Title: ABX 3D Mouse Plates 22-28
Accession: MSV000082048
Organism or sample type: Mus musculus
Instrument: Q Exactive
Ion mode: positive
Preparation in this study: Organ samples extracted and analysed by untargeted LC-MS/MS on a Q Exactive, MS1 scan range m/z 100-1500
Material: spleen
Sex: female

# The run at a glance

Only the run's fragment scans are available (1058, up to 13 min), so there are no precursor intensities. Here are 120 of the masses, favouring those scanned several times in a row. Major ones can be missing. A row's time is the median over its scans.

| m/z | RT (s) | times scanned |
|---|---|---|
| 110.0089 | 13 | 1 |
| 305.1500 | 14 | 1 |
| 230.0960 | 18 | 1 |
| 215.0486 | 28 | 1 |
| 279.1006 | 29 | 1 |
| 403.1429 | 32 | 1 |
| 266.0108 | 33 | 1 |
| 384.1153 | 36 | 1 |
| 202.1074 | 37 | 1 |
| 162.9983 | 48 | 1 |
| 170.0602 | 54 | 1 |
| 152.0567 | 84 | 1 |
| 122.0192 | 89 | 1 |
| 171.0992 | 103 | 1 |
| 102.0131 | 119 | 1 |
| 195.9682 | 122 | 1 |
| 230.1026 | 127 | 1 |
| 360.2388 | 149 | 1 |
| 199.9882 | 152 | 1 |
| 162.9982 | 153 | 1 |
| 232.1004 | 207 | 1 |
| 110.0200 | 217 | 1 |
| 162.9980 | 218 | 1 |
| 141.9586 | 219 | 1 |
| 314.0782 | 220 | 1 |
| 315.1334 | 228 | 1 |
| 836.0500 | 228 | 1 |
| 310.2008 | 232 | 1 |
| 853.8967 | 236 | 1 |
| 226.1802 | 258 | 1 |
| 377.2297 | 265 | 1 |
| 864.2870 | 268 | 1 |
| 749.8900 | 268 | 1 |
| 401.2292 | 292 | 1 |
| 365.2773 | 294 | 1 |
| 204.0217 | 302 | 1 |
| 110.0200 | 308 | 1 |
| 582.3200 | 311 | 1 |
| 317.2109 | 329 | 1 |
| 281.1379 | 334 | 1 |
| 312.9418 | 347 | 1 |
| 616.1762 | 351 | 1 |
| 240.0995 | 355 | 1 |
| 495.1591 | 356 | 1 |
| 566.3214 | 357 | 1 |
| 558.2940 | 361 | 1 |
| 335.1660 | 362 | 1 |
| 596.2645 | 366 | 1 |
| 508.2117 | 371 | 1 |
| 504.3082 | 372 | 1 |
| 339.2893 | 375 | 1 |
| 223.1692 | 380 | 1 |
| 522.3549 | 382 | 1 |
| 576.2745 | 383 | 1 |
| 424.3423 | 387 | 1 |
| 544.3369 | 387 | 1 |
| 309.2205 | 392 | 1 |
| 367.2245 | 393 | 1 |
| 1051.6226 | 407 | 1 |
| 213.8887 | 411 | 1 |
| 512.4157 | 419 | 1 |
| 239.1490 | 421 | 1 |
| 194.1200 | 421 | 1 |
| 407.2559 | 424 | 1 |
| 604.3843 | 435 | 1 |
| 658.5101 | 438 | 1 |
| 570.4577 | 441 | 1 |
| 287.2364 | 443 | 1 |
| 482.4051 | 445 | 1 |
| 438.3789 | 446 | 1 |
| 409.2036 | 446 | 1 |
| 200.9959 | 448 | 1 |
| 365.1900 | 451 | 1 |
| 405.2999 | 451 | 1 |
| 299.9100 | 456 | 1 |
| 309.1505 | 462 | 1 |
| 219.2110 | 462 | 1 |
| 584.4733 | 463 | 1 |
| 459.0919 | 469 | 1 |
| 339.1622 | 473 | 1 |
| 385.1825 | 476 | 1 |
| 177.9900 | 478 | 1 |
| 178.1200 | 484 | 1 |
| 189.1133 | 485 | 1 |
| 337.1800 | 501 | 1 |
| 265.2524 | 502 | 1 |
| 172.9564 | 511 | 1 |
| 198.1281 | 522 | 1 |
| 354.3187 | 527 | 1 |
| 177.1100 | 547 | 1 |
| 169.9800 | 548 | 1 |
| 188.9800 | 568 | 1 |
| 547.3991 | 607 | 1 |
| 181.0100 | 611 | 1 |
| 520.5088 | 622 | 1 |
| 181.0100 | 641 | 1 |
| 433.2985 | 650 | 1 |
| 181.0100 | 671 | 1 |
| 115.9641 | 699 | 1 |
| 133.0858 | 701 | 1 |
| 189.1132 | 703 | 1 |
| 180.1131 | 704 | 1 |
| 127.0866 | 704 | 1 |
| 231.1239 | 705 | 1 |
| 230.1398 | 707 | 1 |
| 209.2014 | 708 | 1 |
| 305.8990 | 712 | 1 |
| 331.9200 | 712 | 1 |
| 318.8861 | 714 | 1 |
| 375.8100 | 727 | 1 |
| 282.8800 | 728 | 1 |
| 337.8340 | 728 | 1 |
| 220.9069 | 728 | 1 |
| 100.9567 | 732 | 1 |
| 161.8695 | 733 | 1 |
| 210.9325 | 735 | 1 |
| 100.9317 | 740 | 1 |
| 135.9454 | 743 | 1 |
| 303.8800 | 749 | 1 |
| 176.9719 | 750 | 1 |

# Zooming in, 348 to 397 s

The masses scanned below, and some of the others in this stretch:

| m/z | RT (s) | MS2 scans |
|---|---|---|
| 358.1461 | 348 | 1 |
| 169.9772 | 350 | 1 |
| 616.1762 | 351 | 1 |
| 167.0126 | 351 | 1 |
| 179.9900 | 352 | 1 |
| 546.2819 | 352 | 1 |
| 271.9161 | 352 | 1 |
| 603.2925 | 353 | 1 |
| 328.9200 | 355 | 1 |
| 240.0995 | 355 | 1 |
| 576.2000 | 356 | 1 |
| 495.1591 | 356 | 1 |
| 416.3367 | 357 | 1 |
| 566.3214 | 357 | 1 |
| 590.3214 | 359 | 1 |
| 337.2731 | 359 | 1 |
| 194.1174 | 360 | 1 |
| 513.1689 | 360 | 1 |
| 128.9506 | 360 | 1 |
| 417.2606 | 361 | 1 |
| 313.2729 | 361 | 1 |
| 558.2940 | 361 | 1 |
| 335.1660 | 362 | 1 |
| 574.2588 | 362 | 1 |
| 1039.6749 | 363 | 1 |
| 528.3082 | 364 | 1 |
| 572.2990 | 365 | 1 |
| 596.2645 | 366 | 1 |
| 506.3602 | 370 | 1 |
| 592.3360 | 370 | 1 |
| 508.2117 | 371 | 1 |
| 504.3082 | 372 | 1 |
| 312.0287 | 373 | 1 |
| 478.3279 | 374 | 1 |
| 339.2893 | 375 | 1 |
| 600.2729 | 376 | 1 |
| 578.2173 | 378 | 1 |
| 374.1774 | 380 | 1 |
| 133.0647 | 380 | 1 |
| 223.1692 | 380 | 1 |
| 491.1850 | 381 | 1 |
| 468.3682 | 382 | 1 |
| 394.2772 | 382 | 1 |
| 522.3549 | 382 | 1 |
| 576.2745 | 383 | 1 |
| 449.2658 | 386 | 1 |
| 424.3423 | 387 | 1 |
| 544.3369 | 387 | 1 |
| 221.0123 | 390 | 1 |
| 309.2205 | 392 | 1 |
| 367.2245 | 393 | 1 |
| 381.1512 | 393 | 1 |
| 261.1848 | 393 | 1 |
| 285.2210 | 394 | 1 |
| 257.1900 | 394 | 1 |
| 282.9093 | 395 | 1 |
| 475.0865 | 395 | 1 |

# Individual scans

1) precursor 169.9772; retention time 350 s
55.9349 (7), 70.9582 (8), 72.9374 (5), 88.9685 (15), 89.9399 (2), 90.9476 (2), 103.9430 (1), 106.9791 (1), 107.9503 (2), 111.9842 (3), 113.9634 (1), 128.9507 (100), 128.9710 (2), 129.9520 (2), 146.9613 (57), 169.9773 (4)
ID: Likely inorganic or metal-containing ion. (p = 0.80)

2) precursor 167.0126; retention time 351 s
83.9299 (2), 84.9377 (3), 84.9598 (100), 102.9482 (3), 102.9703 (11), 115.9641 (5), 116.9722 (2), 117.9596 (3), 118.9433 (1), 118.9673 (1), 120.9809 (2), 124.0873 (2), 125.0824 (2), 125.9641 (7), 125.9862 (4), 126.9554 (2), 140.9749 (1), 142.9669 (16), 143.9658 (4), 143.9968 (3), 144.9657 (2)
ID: Likely inorganic or metal-containing ion. (p = 0.80)

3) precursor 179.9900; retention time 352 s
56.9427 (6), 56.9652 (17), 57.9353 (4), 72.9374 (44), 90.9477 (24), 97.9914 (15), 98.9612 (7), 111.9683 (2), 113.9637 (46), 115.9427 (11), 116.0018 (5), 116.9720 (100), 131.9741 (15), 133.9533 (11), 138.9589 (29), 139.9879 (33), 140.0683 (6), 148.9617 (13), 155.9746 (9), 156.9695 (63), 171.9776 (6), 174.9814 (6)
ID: Likely inorganic or metal-containing ion. (p = 0.80)

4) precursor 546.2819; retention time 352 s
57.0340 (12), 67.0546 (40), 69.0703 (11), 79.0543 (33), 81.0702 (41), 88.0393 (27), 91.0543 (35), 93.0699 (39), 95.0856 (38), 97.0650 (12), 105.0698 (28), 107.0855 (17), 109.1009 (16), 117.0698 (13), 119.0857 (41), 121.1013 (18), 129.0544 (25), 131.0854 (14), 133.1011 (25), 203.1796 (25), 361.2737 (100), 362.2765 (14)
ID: A weak lead: LPS 20:4, C26H44NO9P, [M+H]+. (p = 0.54).
Peaks: 57.0340 C3H5O+; 67.0546 C5H7+; 69.0703 C5H9+; 79.0543 C6H7+; 81.0702 C6H9+; 88.0393 C3H6NO2+; 91.0543 C7H7+; 93.0699 C7H9+; 95.0856 C7H11+; 97.0650 C6H9O+; 105.0698 C8H9+; 107.0855 C8H11+; 109.1009 C8H13+; 117.0698 C9H9+; 119.0857 C9H11+; 121.1013 C9H13+; 129.0544 C6H9O3+; 131.0854 C10H11+; 133.1011 C10H13+; 203.1796 C15H23+; 361.2737 C23H37O3+

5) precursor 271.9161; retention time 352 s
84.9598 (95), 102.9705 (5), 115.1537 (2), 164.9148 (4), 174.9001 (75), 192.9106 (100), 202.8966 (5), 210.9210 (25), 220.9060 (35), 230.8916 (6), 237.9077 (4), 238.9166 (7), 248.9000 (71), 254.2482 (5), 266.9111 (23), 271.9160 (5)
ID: Likely inorganic or metal-containing ion. (p = 0.80)

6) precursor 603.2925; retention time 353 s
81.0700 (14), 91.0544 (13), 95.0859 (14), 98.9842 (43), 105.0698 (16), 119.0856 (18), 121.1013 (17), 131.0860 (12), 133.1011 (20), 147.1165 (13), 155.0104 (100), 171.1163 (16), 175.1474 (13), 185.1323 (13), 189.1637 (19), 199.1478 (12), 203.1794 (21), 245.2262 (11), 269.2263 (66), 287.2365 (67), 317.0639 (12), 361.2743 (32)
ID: Ion formula probably C29H48O11P+. (p = 0.69).
Peaks: 81.0700 C6H9+; 91.0544 C7H7+; 95.0859 C7H11+; 98.9842 H4O4P+; 105.0698 C8H9+; 119.0856 C9H11+; 121.1013 C9H13+; 131.0860 C10H11+; 133.1011 C10H13+; 147.1165 C11H15+; 155.0104 C3H8O5P+; 171.1163 C13H15+; 175.1474 C13H19+; 185.1323 C14H17+; 189.1637 C14H21+; 199.1478 C15H19+; 203.1794 C15H23+; 245.2262 C18H29+; 269.2263 C20H29+; 287.2365 C20H31O+; 317.0639 C9H18O10P+; 361.2743 C23H37O3+

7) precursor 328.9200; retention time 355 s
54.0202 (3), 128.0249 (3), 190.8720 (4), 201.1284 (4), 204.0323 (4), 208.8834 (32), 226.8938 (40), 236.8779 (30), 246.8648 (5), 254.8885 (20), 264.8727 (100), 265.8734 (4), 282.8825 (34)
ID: Likely inorganic or metal-containing ion. (p = 0.80)

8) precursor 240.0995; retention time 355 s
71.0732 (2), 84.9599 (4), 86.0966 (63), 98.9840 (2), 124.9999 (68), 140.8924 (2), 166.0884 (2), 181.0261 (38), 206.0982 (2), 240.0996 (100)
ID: [M]+ of C8H19NO5P; a weak lead is C[N+](C)(C)CCOP(=O)(O)OCCC=O or something close to it. (p = 0.50).
Peaks: 86.0966 C5H12N+; 124.9999 C2H6O4P+; 181.0261 C5H10O5P+ (C3H9N lost); 240.0996 C8H19NO5P+ (precursor)

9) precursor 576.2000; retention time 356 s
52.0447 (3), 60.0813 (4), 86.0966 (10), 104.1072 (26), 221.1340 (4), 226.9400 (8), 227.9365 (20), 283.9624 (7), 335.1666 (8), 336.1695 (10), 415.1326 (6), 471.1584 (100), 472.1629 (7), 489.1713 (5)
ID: Low-mass fragments fit 104.1072 C5H14NO+, 86.0966 C5H12N+. Often a marker: 104.1072 (choline); isomers are possible.

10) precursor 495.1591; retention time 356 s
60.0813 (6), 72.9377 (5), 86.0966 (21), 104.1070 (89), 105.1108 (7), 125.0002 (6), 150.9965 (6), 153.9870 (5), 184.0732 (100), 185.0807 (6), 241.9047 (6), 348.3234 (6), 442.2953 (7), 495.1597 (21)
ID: Low-mass fragments fit 104.1070 C5H14NO+, 86.0966 C5H12N+, 60.0813 C3H10N+. Often a marker: 104.1070 (choline); isomers are possible. Formula candidates: C26H27N2O6S+, score 0.09.

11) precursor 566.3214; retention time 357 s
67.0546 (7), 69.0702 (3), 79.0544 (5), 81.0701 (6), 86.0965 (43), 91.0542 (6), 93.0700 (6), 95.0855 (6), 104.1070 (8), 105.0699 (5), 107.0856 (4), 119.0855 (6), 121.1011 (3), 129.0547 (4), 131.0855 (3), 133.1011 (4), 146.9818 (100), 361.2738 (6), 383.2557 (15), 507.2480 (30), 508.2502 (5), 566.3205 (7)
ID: C28H50NNaO7P+; most likely C28H50NO7P as [M+Na]+. No structure assigned. (p = 0.98).
Peaks: 67.0546 C5H7+; 79.0544 C6H7+; 81.0701 C6H9+; 86.0965 C5H12N+; 91.0542 C7H7+; 93.0700 C7H9+; 95.0855 C7H11+; 104.1070 C5H14NO+; 105.0699 C8H9+; 119.0855 C9H11+; 146.9818 C2H5NaO4P+; 361.2738 C23H37O3+; 507.2480 C25H41NaO7P+ (C3H9N lost); 566.3205 C28H50NNaO7P+ (precursor)

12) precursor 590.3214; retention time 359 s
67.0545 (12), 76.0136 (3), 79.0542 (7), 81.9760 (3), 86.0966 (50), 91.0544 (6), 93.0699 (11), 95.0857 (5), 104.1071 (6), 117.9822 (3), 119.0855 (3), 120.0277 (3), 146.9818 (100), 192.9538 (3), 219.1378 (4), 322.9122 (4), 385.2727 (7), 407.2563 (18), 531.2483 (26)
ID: A weak lead: LPC 22:6, C30H50NO7P, [M+Na]+. (p = 0.59).
Peaks: 67.0545 C5H7+; 79.0542 C6H7+; 86.0966 C5H12N+; 91.0544 C7H7+; 93.0699 C7H9+; 95.0857 C7H11+; 104.1071 C5H14NO+; 146.9818 C2H5NaO4P+; 531.2483 C27H41NaO7P+ (C3H9N lost)

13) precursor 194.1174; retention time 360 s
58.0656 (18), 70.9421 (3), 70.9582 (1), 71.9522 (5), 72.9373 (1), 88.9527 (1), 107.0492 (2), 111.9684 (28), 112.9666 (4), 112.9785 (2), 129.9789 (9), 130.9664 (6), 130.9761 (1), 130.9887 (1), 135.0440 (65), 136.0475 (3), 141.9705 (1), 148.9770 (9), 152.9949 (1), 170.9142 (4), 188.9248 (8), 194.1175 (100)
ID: [M]+ of C11H16NO2; best candidate, uncertain: (4-carboxyphenyl)methyl-trimethylazanium, C[N+](C)(C)Cc1ccc(C(=O)O)cc1. (p = 0.52).
Structure candidates for C11H16NO2 [M]+, most likely first: (4-carboxyphenyl)methyl-trimethylazanium, C[N+](C)(C)Cc1ccc(C(=O)O)cc1 0.52; none of these 0.48
Peaks: 58.0656 C3H8N+; 135.0440 C8H7O2+ (C3H9N lost); 194.1175 C11H16NO2+ (precursor)

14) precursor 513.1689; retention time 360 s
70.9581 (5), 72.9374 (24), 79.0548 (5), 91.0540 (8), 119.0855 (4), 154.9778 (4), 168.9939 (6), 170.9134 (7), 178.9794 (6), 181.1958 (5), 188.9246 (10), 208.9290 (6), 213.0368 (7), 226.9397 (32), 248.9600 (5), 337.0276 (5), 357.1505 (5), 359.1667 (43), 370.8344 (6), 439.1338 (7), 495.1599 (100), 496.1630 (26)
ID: Mass differences fit H2O to 495.1599. Low-mass fragments fit 91.0540 C7H7+.

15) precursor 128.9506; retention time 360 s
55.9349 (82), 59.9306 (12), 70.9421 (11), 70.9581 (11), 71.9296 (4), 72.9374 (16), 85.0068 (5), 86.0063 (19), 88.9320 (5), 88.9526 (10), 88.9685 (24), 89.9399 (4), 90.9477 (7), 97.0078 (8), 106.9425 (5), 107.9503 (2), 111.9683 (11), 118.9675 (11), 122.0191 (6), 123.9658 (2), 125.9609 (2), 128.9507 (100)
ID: Likely inorganic or metal-containing ion. (p = 0.80)

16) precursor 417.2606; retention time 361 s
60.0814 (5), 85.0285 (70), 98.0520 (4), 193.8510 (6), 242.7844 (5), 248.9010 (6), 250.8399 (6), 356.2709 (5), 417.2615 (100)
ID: C23H38NaO5+; most likely C23H38O5 as [M+Na]+. No structure assigned. A better scan would help confirm this. (p = 0.75).
Structure candidates for C23H38O5 [M+Na]+, most likely first: Gemeprost, CCCCC(C)(C)C(O)C=CC1C(O)CC(=O)C1CCCCC=CC(=O)OC 0.17; none of these 0.83
Peaks: 85.0285 C4H5O2+; 417.2615 C23H38NaO5+ (precursor)

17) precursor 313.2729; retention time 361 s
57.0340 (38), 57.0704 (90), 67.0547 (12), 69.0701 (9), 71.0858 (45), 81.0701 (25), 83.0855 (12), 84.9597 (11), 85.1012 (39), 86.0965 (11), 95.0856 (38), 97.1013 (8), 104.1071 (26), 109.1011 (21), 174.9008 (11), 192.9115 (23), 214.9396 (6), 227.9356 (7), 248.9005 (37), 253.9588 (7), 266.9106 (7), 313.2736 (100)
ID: Low-mass fragments fit 109.1011 C8H13+, 104.1071 C5H14NO+, 97.1013 C7H13+, 95.0856 C7H11+, 86.0965 C5H12N+, 85.1012 C6H13+, 83.0855 C6H11+, 81.0701 C6H9+, 71.0858 C5H11+, 69.0701 C5H9+, 67.0547 C5H7+, 57.0704 C4H9+, 57.0340 C3H5O+. Often a marker: 104.1071 (choline); isomers are possible.

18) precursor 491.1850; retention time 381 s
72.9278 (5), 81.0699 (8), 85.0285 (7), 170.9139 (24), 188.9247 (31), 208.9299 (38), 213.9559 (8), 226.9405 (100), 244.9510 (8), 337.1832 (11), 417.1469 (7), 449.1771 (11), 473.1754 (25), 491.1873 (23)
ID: Mass differences fit H2O to 473.1754. Low-mass fragments fit 85.0285 C4H5O2+, 81.0699 C6H9+.

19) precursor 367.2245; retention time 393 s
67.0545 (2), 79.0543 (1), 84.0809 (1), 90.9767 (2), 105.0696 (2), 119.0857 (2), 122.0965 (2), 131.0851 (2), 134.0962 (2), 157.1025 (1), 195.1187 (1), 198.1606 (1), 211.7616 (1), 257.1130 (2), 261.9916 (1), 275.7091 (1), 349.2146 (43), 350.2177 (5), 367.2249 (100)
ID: Ion formula probably C22H32NaO3+. A better scan would help confirm this. (p = 0.82).
Peaks: 131.0851 C10H11+; 349.2146 C22H30NaO2+ (H2O lost); 367.2249 C22H32NaO3+ (precursor)

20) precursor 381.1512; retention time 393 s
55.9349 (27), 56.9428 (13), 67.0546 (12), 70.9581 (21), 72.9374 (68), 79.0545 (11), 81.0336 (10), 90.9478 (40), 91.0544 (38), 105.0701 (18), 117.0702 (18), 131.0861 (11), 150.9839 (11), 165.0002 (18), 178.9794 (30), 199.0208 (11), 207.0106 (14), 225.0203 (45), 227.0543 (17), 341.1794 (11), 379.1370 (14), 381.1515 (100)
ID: Reads as iron adduct ion (FeC17H30N4Cl+). (p = 0.60)

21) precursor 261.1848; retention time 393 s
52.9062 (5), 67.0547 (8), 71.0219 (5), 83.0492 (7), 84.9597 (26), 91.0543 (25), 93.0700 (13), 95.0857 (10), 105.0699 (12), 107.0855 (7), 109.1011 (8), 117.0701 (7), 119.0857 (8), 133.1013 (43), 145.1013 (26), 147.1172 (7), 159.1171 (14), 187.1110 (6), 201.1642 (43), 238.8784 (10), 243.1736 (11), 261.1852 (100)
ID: Composition C17H25O2+; not identified further. (p = 0.99).
Peaks: 67.0547 C5H7+; 83.0492 C5H7O+; 91.0543 C7H7+; 93.0700 C7H9+; 95.0857 C7H11+; 105.0699 C8H9+; 107.0855 C8H11+; 109.1011 C8H13+; 117.0701 C9H9+; 119.0857 C9H11+; 133.1013 C10H13+; 145.1013 C11H13+; 147.1172 C11H15+; 159.1171 C12H15+; 187.1110 C13H15O+ (C4H10O lost); 201.1642 C15H21+ (C2H4O2 lost); 243.1736 C17H23O+ (H2O lost); 261.1852 C17H25O2+ (precursor)

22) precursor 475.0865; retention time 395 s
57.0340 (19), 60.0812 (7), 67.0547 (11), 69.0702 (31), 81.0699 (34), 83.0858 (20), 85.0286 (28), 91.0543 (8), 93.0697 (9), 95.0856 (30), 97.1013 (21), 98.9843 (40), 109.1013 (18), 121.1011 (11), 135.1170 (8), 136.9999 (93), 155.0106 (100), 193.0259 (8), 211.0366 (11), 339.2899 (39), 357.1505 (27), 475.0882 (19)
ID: Low-mass fragments fit 135.1170 C10H15+, 121.1011 C9H13+, 109.1013 C8H13+, 97.1013 C7H13+, 95.0856 C7H11+, 93.0697 C7H9+, 91.0543 C7H7+, 85.0286 C4H5O2+, 83.0858 C6H11+, 81.0699 C6H9+, 69.0702 C5H9+, 67.0547 C5H7+, 60.0812 C3H10N+, 57.0340 C3H5O+. Often a marker: 85.0286 (the acylcarnitine marker); isomers are possible. Formula candidates: C20H20NaO12+, score 0.18.

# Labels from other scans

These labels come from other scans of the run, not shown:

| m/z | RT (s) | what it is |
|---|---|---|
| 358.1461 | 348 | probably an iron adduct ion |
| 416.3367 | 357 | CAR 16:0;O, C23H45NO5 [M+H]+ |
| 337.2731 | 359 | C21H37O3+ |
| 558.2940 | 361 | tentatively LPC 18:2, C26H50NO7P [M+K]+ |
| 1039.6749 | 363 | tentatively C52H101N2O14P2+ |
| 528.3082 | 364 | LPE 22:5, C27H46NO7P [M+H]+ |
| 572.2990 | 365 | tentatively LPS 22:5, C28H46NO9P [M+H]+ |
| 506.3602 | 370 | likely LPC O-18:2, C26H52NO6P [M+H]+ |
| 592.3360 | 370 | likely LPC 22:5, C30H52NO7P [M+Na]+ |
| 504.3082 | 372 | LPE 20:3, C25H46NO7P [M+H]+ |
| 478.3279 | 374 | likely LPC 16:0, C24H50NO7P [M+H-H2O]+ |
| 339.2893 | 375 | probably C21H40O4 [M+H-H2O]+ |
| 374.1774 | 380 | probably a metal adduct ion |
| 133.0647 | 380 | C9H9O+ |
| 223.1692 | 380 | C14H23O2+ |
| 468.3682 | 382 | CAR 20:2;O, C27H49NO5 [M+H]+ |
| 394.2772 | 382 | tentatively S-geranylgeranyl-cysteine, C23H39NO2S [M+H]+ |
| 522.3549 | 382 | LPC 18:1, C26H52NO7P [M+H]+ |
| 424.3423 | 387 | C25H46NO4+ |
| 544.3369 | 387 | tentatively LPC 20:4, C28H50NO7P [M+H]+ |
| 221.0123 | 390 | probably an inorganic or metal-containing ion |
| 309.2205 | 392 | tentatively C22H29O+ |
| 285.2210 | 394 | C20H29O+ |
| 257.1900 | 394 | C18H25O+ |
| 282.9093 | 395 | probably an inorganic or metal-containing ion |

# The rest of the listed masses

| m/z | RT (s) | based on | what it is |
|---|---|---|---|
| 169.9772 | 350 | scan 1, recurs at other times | probably an inorganic or metal-containing ion (perhaps background, or a peak's tail) |
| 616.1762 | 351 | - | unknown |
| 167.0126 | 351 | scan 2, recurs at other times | probably an inorganic or metal-containing ion (perhaps background, or a peak's tail) |
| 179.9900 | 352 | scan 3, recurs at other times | probably an inorganic or metal-containing ion (perhaps background, or a peak's tail) |
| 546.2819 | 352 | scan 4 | tentatively LPS 20:4, C26H44NO9P [M+H]+ |
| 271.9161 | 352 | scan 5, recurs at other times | probably an inorganic or metal-containing ion (perhaps background, or a peak's tail) |
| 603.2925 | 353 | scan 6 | tentatively C29H48O11P+ |
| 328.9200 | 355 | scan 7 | probably an inorganic or metal-containing ion |
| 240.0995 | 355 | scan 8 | tentatively C[N+](C)(C)CCOP(=O)(O)OCCC=O or an isomer, C8H19NO5P [M]+ |
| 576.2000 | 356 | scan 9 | unknown |
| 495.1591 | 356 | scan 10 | unknown |
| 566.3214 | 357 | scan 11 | probably C28H50NO7P [M+Na]+ |
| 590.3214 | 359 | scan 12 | tentatively LPC 22:6, C30H50NO7P [M+Na]+ |
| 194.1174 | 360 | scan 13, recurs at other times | tentatively (4-carboxyphenyl)methyl-trimethylazanium, C11H16NO2 [M]+, usually a lab contaminant (perhaps background, or a peak's tail) |
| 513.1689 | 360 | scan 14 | unknown |
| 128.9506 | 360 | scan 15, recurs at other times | probably an inorganic or metal-containing ion (perhaps background, or a peak's tail) |
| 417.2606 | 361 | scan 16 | probably C23H38O5 [M+Na]+ |
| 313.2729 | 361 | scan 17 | unknown |
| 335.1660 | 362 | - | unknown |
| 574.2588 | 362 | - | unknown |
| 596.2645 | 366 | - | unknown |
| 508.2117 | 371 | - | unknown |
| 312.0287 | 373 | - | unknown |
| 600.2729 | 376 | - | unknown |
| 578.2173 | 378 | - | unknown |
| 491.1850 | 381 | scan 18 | unknown |
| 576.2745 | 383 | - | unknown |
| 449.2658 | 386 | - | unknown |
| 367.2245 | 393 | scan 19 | tentatively C22H32NaO3+ |
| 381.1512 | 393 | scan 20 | probably an iron adduct ion |
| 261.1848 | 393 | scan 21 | C17H25O2+ |
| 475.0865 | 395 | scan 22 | unknown |